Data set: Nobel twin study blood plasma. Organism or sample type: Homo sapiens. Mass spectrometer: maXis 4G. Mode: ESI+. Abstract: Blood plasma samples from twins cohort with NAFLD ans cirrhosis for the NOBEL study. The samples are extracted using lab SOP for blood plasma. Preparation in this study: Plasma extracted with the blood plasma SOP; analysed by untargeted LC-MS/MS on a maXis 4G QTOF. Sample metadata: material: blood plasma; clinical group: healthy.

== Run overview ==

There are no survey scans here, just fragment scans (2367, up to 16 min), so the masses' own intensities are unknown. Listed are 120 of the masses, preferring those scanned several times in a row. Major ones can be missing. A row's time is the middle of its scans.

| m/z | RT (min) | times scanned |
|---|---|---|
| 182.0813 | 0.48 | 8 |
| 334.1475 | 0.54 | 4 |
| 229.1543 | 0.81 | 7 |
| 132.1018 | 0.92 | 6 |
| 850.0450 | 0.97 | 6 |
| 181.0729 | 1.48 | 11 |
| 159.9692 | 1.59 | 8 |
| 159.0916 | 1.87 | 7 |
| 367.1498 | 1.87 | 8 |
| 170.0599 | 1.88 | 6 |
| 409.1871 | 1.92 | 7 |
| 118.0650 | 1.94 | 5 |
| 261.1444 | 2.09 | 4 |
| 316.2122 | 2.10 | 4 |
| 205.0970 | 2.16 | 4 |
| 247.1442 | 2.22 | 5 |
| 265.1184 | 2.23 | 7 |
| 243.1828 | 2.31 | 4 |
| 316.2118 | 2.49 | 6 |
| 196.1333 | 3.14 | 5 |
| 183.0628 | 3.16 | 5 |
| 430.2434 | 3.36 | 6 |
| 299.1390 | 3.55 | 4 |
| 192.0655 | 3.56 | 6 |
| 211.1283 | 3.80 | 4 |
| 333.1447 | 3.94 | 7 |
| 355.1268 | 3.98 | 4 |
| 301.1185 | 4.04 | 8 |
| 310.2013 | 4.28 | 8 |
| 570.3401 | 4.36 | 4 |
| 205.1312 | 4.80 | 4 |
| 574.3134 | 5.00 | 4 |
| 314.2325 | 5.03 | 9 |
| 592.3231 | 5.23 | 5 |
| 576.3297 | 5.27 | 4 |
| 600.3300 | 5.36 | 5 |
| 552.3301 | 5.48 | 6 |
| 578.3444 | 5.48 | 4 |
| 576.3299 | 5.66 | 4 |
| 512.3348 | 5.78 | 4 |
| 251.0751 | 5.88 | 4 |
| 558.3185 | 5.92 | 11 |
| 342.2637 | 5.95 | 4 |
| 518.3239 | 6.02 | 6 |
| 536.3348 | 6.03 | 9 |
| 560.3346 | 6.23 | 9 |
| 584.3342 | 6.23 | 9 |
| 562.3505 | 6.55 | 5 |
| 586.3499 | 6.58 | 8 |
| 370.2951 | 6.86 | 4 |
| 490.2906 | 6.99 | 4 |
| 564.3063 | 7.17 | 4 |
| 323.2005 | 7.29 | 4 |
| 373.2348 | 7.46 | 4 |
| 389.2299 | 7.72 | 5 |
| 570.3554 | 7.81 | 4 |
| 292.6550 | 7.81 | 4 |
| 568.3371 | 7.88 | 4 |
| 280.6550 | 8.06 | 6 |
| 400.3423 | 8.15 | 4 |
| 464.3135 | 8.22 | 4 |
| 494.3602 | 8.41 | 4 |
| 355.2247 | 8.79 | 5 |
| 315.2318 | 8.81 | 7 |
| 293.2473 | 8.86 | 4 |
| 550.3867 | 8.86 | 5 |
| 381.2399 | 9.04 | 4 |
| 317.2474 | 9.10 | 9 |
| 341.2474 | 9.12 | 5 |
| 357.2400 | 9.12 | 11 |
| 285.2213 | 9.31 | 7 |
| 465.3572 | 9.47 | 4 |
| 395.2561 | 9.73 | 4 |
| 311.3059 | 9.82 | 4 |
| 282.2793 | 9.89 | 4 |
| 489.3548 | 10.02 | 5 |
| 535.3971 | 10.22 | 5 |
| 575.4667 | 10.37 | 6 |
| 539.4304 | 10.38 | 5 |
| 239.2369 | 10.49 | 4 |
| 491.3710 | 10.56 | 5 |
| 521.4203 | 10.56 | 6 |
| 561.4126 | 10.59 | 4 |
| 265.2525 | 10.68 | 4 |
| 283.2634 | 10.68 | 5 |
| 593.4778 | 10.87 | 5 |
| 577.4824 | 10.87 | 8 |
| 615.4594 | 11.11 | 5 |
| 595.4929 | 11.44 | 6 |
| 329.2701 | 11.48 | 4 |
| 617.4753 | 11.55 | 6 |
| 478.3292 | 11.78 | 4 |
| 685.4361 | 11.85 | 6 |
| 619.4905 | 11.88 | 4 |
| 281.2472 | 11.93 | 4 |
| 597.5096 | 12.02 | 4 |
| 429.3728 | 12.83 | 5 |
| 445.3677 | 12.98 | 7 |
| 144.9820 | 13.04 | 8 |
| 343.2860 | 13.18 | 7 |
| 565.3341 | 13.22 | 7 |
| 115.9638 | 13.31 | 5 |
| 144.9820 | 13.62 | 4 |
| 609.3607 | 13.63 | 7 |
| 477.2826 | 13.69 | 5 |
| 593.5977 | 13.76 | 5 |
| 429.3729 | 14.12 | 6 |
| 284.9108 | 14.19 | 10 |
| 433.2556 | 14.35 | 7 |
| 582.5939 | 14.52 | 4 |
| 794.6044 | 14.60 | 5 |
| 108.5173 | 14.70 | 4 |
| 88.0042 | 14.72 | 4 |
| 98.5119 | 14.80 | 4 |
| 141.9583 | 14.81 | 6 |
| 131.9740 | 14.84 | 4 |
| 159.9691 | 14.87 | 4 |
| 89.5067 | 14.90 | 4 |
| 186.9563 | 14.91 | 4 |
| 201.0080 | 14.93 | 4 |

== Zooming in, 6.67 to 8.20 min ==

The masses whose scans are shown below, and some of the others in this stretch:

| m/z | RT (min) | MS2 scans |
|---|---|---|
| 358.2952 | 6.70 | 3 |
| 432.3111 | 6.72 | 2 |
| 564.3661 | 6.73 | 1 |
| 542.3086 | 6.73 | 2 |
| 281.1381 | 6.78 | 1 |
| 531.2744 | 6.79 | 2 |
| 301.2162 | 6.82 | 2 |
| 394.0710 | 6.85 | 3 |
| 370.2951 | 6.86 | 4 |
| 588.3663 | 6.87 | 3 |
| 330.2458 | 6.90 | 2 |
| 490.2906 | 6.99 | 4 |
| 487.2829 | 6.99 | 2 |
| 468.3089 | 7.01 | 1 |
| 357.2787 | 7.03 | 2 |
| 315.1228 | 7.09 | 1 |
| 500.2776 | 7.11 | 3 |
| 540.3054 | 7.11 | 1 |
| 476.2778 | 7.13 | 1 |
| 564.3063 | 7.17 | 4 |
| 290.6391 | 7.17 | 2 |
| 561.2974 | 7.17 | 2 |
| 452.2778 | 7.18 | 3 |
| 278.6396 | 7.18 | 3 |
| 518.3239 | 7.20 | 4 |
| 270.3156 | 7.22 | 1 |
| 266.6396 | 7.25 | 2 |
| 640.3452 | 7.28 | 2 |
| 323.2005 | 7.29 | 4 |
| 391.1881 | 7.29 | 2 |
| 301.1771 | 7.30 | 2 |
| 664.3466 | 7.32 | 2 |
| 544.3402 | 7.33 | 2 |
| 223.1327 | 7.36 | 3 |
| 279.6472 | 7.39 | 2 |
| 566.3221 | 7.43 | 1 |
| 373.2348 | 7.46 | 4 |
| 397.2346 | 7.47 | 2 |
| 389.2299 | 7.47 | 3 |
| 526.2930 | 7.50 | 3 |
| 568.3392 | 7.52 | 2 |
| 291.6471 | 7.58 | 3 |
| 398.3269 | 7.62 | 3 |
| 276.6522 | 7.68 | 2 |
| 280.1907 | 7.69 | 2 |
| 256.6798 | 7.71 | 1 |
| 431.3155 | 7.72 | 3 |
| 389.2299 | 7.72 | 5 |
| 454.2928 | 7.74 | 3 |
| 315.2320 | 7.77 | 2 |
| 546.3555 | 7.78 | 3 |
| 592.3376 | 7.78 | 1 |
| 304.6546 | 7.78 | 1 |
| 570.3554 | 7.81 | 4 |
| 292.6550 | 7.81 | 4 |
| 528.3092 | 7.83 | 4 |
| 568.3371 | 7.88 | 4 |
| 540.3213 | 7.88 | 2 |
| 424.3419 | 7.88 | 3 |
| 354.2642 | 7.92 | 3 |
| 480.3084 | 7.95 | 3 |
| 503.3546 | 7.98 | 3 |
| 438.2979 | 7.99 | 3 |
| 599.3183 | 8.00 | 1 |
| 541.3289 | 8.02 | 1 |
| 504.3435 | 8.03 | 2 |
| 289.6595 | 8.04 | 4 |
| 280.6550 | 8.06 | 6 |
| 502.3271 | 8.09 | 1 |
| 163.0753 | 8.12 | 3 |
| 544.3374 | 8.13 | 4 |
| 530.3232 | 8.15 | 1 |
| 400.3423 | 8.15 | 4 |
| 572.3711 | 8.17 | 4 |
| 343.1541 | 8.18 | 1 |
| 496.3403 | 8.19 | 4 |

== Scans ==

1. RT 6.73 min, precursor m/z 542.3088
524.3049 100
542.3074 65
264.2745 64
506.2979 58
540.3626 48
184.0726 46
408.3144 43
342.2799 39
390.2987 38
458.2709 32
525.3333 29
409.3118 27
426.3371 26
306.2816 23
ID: No confident match or formula.

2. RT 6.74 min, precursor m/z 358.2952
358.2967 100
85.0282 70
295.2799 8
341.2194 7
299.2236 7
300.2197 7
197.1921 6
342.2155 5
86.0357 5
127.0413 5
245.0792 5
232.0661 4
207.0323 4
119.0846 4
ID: Tentative composition C20H40NO4+. Class: Fatty Acyls.

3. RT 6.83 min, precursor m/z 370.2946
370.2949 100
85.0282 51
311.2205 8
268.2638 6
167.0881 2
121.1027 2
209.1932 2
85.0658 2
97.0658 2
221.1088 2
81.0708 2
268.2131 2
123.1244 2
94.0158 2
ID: Precursor loses C3H9N to 311.2205. The ion is C21H40NO4+. A better scan would help confirm this.

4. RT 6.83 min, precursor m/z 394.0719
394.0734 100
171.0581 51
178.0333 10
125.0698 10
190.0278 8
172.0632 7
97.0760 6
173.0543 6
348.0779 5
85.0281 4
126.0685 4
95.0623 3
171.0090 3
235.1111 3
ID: By mass alone: 97.0760 C5H9N2+, 85.0281 C4H5O2+.

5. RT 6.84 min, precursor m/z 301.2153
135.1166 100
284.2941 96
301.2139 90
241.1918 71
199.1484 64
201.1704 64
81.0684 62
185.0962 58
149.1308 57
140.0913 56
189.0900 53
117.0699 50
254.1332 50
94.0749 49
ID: By mass alone: 135.1166 C10H15+, 117.0699 C9H9+.

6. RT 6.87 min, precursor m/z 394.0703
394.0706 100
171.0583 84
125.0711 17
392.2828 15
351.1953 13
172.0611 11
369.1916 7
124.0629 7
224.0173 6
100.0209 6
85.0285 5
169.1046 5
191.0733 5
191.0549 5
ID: By mass alone: 125.0711 C6H9N2O+, 85.0285 C4H5O2+.

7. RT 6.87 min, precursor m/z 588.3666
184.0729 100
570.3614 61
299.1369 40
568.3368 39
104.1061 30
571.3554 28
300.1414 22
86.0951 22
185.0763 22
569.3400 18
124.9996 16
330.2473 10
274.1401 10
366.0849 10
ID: Tentative composition C30H55NO8P+.

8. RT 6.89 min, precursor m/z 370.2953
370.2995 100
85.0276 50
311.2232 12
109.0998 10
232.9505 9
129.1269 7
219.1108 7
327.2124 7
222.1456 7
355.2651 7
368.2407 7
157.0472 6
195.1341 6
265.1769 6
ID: By mass alone: 129.1269 C8H17O+.

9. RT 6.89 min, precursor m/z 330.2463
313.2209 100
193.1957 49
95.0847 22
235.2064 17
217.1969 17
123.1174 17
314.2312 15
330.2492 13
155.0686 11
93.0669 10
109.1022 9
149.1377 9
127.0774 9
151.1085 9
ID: Tentative composition C18H36NO2S+. A better scan would help confirm this.

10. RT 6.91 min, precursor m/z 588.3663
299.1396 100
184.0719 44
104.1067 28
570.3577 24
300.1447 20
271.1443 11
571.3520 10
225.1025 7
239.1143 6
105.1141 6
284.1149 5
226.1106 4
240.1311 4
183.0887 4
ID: The ion is C30H55NO8P+. Class: Glycerophospholipids. A better scan would help confirm this.

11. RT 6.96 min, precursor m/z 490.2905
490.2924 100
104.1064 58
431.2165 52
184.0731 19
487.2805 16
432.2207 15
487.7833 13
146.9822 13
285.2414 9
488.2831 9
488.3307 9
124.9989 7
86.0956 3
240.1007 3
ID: Precursor loses C3H9N to 431.2165. Tentatively the lipid LPC 14:0 (C22H46NO7P, [M+Na]+).

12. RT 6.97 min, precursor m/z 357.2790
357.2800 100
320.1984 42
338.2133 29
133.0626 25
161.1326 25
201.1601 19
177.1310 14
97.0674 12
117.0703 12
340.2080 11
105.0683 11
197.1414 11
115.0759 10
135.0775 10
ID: The ion is C24H37O2+. A better scan would help confirm this. Much of the strong signal is not assigned to this ion.

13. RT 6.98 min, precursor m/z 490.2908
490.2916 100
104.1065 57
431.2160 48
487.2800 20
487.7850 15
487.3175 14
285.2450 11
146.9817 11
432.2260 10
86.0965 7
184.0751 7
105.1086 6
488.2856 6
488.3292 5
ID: Precursor loses C3H9N to 431.2160. Tentatively the lipid LPC 14:0 (C22H46NO7P, [M+Na]+).

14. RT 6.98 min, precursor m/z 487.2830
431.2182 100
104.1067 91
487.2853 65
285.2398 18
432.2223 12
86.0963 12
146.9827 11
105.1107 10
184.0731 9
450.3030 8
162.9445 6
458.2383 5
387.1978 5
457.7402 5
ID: By mass alone: 104.1067 C5H14NO+, 86.0963 C5H12N+. Often a marker: 104.1067 (choline); isomers are possible.

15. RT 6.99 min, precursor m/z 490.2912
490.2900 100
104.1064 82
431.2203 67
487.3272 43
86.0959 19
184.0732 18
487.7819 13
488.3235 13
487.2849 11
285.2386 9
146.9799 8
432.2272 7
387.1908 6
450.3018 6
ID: Tentatively the lipid LPC 14:0 (C22H46NO7P, [M+Na]+).

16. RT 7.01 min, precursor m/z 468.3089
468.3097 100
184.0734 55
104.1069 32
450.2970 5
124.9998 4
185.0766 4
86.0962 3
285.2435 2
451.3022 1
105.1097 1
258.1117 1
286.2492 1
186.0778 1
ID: Comes out with scan 11, and together they fit one molecule, C22H46NO7P, as [M+Na]+ there and [M+H]+ here. lysophosphatidylcholine; LPC 14:0; C22H46NO7P; [M+H]+.

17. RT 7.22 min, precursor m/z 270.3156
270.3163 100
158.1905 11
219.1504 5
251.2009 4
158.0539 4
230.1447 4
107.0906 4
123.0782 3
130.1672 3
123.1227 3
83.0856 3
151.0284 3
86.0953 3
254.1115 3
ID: Tentative composition C18H40N+.

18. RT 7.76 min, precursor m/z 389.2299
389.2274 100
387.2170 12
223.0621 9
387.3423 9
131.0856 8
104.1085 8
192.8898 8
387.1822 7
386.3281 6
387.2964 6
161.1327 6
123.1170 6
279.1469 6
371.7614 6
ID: Tentative composition C21H34NaO5+. A better scan would help confirm this.

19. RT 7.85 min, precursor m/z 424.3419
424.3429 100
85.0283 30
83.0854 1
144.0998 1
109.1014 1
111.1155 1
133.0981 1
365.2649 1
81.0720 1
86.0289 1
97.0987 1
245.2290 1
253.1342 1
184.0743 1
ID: The ion is C25H46NO4+. Class: Fatty Acyls. A better scan would help confirm this.

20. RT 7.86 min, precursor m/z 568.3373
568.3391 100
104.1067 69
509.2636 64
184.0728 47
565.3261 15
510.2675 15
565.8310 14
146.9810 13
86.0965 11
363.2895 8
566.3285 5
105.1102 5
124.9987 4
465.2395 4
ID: Precursor loses C3H9N to 509.2636. Likely formula C28H52NO7P ([M+Na]+, ion C28H52NNaO7P+). Class: Glycerophospholipids.

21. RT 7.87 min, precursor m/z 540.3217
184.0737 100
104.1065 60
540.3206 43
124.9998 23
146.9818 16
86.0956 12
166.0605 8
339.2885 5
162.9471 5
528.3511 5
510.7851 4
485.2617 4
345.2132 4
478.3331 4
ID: By mass alone: 166.0605 C7H8N3O2+, 104.1065 C5H14NO+. Often a marker: 104.1065 (choline); isomers are possible.

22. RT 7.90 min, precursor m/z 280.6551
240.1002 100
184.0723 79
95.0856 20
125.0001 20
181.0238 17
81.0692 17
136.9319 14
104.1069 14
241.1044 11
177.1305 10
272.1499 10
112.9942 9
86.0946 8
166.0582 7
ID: Reads as inorganic or metal-containing ion. A better scan would help confirm this.

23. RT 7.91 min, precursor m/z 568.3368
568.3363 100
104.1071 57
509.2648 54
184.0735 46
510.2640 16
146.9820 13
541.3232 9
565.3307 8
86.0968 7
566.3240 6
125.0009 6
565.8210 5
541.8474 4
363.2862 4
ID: Likely formula C28H52NO7P ([M+Na]+, ion C28H52NNaO7P+). Class: Glycerophospholipids.

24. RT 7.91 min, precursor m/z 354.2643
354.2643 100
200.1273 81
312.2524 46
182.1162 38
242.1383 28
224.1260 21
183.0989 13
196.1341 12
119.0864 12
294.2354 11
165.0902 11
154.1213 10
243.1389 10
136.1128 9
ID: Precursor loses C2H2O to 312.2524. Tentative composition C20H36NO4+. A better scan would help confirm this.

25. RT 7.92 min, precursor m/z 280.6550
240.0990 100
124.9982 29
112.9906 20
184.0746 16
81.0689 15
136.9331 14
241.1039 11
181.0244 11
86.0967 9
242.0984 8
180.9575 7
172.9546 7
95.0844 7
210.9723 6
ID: Reads as inorganic or metal-containing ion. A better scan would help confirm this.

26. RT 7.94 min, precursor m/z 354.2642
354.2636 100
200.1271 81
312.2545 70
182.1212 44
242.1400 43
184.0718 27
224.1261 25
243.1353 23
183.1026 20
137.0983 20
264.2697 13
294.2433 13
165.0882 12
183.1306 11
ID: Precursor loses C2H4O2 to 294.2433.

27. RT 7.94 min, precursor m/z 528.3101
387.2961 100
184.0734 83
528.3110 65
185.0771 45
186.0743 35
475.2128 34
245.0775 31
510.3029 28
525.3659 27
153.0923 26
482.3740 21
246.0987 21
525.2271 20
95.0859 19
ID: By mass alone: 95.0859 C7H11+.

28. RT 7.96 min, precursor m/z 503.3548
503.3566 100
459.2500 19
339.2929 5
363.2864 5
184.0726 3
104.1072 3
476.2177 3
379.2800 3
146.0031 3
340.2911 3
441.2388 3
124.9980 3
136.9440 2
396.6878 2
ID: By mass alone: 104.1072 C5H14NO+. Often a marker: 104.1072 (choline); isomers are possible.

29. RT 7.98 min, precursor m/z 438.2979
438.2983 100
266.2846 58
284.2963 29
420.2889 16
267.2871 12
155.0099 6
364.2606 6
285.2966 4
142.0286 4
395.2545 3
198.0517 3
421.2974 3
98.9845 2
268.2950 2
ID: Tentatively the lipid LPE O-16:1 (C21H44NO6P, [M+H]+). A better scan would help confirm this.

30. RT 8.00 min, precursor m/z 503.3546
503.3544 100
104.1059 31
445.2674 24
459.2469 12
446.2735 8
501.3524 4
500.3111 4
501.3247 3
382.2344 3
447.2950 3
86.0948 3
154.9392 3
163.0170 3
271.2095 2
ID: Unknown.

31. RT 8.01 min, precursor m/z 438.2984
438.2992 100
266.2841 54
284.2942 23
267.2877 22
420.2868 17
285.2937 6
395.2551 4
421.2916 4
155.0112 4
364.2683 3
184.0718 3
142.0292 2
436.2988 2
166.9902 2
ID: Precursor loses H2O to 420.2868. Tentatively the lipid LPE O-16:1 (C21H44NO6P, [M+H]+). A better scan would help confirm this.

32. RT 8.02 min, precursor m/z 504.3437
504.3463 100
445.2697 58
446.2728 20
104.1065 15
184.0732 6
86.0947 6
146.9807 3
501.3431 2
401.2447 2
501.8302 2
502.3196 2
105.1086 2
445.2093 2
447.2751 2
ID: Precursor loses C3H9N to 445.2697. By mass alone: 104.1065 C5H14NO+. Often a marker: 104.1065 (choline); isomers are possible.

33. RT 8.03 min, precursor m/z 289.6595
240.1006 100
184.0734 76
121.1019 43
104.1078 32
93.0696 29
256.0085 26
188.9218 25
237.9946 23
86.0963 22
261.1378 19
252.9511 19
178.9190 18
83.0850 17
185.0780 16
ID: By mass alone: 86.0963 C5H12N+, 83.0850 C6H11+.

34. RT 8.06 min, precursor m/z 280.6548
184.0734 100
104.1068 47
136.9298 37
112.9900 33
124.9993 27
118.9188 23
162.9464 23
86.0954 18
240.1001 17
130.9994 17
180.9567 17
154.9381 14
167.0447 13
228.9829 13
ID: Reads as inorganic or metal-containing ion. A better scan would help confirm this.

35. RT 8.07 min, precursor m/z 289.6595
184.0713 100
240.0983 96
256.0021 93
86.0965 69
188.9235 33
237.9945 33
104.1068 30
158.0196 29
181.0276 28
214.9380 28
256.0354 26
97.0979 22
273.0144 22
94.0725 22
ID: By mass alone: 86.0965 C5H12N+.

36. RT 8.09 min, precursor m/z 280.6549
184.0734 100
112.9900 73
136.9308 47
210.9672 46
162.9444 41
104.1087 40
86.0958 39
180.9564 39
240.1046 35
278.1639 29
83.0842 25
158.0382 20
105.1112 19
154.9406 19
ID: Reads as inorganic or metal-containing ion. A better scan would help confirm this.

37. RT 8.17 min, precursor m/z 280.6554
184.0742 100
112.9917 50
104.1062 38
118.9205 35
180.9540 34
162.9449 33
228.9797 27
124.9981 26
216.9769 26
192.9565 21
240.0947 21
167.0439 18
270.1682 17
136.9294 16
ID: Reads as inorganic or metal-containing ion. A better scan would help confirm this.

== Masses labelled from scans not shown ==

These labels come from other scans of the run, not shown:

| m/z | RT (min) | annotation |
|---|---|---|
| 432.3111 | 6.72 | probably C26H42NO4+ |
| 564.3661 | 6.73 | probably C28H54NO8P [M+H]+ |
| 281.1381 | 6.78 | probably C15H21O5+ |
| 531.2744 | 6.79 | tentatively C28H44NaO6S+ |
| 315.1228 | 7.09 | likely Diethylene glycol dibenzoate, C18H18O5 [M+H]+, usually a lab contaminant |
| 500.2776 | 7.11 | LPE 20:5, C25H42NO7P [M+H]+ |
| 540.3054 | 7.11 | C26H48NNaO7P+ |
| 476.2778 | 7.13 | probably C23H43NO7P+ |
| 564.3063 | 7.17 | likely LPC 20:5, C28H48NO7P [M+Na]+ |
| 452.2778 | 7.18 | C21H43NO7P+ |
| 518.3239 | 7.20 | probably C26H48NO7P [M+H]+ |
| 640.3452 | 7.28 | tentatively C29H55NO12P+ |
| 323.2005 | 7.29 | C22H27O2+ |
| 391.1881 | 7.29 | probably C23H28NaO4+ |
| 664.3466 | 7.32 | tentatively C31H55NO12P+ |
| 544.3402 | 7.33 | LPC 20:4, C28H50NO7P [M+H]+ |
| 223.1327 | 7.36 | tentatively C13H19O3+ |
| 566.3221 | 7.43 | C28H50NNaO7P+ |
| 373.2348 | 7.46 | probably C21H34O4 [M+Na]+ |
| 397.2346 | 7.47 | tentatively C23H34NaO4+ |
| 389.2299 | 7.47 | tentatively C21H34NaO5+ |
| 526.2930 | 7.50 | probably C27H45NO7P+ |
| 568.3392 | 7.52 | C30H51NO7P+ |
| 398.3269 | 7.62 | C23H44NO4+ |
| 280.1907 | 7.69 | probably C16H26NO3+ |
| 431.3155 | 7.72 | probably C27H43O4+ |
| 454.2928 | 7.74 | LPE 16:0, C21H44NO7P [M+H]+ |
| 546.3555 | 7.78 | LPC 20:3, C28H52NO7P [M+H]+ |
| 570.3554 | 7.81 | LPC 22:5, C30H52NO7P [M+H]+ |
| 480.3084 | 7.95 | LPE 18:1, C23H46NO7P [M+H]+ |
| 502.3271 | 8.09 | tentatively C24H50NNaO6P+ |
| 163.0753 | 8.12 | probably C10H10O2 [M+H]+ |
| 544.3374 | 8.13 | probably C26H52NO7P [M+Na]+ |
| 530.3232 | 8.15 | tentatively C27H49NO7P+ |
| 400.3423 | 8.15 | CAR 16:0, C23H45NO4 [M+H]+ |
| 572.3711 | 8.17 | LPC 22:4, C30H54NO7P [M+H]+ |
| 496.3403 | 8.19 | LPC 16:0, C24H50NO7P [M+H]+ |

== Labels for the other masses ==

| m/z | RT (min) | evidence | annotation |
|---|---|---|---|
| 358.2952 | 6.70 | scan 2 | tentatively C20H40NO4+ |
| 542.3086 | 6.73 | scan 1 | no label |
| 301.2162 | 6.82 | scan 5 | no label |
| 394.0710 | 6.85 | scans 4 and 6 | no label |
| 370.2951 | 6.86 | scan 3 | probably C21H40NO4+ |
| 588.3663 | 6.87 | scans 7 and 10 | tentatively C30H55NO8P+ |
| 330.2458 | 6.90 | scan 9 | tentatively C18H36NO2S+ |
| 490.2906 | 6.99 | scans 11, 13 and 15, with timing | probably [M+Na]+ of the molecule that gives 468.3089 (LPC 14:0) |
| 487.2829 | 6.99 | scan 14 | no label |
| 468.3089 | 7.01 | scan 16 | LPC 14:0, C22H46NO7P [M+H]+ |
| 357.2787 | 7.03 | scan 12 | probably C24H37O2+ (the spectrum may be mixed) |
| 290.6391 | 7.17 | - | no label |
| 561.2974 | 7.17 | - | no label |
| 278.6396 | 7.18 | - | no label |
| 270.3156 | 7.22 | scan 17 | tentatively C18H40N+ |
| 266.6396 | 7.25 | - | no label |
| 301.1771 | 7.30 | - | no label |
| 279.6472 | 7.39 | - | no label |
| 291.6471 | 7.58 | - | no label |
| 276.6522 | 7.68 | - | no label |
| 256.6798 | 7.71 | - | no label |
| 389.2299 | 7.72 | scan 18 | tentatively C21H34NaO5+ |
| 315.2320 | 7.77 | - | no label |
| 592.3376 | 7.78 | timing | probably [M+Na]+ of the molecule that gives 570.3554 (LPC 22:5) |
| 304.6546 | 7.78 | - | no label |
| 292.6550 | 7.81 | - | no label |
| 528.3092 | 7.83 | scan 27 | no label |
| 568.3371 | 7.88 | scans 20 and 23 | probably C28H52NO7P [M+Na]+ |
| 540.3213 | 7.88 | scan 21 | no label |
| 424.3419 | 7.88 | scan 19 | probably C25H46NO4+ |
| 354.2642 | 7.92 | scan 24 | tentatively C20H36NO4+ |
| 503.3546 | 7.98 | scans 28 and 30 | no label |
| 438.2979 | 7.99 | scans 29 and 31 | tentatively LPE O-16:1, C21H44NO6P [M+H]+ |
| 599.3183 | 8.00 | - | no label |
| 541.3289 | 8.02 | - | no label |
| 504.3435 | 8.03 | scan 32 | no label |
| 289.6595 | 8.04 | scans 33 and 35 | no label |
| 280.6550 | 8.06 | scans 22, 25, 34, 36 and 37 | probably an inorganic or metal-containing ion |
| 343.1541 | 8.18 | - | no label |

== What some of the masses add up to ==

- At 7.01 min, 2 masses probably come from one molecule, LPC 14:0 (C22H46NO7P): 468.3089 [M+H]+ and 490.2906 [M+Na]+.
- At 7.81 min, 2 masses probably come from one molecule, LPC 22:5 (C30H52NO7P): 570.3554 [M+H]+ and 592.3376 [M+Na]+.